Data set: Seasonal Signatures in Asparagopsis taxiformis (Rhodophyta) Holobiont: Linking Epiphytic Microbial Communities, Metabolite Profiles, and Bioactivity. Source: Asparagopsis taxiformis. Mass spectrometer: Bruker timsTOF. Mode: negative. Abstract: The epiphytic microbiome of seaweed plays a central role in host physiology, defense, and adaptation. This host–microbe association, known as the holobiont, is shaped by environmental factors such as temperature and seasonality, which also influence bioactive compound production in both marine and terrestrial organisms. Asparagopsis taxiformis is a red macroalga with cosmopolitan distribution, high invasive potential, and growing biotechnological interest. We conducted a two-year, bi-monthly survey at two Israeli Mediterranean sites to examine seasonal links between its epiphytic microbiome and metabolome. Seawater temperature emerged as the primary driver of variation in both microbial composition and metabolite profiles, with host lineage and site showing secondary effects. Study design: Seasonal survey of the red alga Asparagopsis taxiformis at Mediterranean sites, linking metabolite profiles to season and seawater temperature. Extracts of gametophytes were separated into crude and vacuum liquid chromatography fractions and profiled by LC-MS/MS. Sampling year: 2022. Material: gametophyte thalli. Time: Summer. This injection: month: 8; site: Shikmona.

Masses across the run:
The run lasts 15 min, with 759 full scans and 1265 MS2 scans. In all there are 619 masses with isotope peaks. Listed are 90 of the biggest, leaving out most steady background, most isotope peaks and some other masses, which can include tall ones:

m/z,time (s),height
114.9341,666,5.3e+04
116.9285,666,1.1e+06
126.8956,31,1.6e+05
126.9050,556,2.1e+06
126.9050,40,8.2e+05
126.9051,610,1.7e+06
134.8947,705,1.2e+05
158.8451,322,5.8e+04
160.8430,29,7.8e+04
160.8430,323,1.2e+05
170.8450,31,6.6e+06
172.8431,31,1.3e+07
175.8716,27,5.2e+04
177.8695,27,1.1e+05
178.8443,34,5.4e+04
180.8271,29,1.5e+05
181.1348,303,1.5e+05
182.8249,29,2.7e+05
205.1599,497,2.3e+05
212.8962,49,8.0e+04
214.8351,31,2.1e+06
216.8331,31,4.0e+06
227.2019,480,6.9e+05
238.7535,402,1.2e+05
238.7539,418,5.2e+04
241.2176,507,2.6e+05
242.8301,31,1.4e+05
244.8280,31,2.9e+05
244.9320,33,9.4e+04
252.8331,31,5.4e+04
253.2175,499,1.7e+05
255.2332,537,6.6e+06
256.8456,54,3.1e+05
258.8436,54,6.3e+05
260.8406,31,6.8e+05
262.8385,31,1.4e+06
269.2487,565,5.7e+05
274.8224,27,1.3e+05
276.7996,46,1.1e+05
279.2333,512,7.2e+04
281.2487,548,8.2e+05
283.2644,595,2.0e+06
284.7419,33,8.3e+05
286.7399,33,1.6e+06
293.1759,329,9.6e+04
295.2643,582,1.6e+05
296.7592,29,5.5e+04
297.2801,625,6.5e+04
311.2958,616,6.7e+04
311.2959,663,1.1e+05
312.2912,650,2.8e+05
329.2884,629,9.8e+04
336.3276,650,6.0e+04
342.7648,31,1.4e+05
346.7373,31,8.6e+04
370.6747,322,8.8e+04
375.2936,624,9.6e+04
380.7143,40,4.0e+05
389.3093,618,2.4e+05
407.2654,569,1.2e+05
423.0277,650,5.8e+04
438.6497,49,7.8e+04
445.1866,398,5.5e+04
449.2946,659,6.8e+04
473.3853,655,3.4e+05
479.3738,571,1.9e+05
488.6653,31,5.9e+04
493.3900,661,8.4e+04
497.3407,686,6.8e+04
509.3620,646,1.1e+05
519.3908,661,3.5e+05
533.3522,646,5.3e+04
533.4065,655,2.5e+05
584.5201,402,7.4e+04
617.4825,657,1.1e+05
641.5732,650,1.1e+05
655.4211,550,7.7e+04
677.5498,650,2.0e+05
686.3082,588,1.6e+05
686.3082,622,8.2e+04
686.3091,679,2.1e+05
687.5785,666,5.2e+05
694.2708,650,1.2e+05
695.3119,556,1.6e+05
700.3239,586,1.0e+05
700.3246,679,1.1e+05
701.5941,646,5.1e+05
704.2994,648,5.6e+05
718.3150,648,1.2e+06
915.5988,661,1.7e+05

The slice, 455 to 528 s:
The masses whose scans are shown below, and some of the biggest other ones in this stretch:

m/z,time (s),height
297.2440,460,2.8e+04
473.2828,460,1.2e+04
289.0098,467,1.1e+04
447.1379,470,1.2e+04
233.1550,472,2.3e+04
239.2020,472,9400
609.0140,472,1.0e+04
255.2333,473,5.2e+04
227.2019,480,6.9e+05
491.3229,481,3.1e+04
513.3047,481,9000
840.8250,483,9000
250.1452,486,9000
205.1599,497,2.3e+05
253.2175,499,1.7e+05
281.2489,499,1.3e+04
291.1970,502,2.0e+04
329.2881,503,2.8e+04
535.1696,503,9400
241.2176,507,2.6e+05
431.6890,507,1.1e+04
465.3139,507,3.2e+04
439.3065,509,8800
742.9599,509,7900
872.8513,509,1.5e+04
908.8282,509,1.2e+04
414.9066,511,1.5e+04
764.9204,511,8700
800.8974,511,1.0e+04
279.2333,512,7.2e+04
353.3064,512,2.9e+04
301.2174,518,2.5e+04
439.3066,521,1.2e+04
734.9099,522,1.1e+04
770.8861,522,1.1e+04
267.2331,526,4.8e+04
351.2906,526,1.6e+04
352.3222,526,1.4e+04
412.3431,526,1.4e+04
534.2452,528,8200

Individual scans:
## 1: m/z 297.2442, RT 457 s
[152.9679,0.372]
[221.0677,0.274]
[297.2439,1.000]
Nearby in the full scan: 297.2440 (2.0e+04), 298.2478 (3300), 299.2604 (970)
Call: The ion is C18H33O3-. A better scan would help confirm this.

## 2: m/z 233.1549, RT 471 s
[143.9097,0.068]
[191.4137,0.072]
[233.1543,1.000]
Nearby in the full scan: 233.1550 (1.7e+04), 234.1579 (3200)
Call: The ion is C15H21O2-. A better scan would help confirm this.

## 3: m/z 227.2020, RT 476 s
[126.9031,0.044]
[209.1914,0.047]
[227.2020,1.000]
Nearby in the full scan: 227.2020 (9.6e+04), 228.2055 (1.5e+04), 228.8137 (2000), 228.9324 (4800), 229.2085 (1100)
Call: The ion is C14H27O2-.
Peaks: m/z 227.2020 precursor | m/z 209.1914 C14H25O- loss of H2O

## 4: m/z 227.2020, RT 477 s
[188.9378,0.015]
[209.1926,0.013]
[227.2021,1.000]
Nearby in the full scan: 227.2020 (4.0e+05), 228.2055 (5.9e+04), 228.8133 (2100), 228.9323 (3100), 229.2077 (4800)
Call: The ion is C14H27O2-. A better scan would help confirm this.

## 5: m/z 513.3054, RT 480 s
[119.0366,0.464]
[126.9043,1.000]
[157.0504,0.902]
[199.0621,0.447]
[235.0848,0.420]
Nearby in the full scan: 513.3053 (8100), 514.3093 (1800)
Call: Tentative composition C25H46NaO9-. Another ion of the same compound would help confirm this. Some main peaks are unassigned, so the spectrum may be mixed.

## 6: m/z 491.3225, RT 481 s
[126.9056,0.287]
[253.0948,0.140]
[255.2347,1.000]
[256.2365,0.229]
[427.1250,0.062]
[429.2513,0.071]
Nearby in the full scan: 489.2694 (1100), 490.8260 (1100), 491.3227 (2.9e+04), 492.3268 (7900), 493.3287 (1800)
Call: Tentative composition C25H47O9-. A better scan would help confirm this.

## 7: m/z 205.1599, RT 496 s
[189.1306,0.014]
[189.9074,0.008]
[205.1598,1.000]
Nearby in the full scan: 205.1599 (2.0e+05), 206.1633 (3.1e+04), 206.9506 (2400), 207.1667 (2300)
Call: The ion is C14H21O-. A better scan would help confirm this.

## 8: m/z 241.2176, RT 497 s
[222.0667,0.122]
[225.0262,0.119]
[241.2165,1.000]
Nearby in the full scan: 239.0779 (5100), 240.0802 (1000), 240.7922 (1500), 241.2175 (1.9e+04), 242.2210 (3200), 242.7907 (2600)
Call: Tentative composition C15H29O2-. A better scan would help confirm this.

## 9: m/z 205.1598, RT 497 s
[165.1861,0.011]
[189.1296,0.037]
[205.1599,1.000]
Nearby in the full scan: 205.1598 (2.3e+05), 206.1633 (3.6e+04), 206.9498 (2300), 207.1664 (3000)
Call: Ion C14H21O-, likely [M-H]- of C14H22O; structure open. A better scan would help confirm this.
Possible structures for C14H22O [M-H]- (probability): 2,4-di-tert-Butylphenol, CC(C)(C)c1ccc(O)c(C(C)(C)C)c1, p=0.30 | 2,6-Di-tert-butylphenol, CC(C)(C)c1cccc(C(C)(C)C)c1O, p=0.17 | 2,5-Di-tert-butylphenol, CC(C)(C)c1ccc(C(C)(C)C)c(O)c1, p=0.15 | 3,5-Di-tert-butylphenol, CC(C)(C)c1cc(O)cc(C(C)(C)C)c1, p=0.07 | 3,4-ditert-butylphenol, CC(C)(C)c1ccc(O)cc1C(C)(C)C, p=0.03 | not listed, p=0.28
Peaks: m/z 205.1599 precursor | m/z 189.1296 C13H17O- loss of CH4

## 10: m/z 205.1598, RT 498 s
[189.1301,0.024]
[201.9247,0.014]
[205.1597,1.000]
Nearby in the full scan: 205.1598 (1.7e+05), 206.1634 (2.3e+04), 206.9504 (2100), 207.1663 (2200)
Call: The ion is C14H21O-. A better scan would help confirm this.

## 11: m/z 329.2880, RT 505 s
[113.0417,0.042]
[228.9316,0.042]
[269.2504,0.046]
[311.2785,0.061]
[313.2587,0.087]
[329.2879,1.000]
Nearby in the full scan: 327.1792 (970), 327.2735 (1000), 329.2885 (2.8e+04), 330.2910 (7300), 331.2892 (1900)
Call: Tentative composition C20H41OS-. A better scan would help confirm this.

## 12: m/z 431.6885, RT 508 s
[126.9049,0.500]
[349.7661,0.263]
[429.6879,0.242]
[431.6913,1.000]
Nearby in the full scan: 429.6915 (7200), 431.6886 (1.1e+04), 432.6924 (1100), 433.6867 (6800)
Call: Likely inorganic or metal-containing ion. A better scan would help confirm this.

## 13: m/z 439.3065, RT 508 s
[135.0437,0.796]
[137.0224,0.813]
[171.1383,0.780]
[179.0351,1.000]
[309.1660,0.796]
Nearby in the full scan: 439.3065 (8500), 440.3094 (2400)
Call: The ion is C25H43O6-. A better scan would help confirm this.

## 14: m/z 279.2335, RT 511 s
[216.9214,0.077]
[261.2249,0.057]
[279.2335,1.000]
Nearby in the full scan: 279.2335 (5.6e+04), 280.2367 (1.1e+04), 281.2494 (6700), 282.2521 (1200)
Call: The ion is C18H31O2-. A better scan would help confirm this.

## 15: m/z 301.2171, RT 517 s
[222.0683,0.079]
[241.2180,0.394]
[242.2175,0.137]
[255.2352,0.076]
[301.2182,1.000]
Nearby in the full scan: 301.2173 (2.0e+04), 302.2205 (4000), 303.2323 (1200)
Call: Ion C20H29O2-, likely [M-H]- of C20H30O2; structure open.

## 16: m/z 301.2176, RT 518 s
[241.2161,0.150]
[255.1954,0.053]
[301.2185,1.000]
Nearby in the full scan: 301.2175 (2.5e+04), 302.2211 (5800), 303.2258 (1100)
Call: The ion is C20H29O2-. A better scan would help confirm this.

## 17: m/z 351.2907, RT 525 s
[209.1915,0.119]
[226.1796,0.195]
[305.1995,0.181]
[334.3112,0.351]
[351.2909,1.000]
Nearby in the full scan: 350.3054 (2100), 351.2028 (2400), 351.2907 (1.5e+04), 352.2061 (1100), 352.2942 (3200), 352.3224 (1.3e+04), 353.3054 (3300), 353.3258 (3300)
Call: Tentative composition C22H39O3-. A better scan would help confirm this.

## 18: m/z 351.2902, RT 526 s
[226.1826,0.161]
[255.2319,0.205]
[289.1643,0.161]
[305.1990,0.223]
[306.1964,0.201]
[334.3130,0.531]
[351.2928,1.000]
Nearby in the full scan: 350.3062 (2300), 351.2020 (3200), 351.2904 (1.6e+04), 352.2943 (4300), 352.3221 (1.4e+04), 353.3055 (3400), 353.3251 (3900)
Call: Tentative composition C22H39O3-. A better scan would help confirm this. Some main peaks are unassigned, so the spectrum may be mixed.

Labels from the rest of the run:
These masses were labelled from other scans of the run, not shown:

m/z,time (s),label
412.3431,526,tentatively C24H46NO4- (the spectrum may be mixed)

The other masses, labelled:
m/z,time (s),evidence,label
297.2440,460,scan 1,probably C18H33O3-
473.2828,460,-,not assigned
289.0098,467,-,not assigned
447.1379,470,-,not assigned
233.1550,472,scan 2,probably C15H21O2-
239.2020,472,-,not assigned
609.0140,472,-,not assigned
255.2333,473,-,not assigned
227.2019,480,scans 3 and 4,C14H27O2-
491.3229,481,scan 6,tentatively C25H47O9-
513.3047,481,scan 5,tentatively C25H46NaO9- (the spectrum may be mixed)
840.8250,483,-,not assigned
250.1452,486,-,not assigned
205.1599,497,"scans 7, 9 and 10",probably C14H22O [M-H]-
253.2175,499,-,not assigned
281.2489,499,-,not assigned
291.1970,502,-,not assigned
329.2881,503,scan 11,tentatively C20H41OS-
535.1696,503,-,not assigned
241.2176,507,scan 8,tentatively C15H29O2-
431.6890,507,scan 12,probably an inorganic or metal-containing ion
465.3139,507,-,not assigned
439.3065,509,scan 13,probably C25H43O6-
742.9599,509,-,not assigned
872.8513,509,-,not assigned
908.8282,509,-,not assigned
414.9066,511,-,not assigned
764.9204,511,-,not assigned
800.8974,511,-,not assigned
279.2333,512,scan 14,probably C18H31O2-
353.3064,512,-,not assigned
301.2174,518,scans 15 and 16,probably C20H30O2 [M-H]-
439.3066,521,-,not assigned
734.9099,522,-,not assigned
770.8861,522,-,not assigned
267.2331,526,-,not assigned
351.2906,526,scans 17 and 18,tentatively C22H39O3-
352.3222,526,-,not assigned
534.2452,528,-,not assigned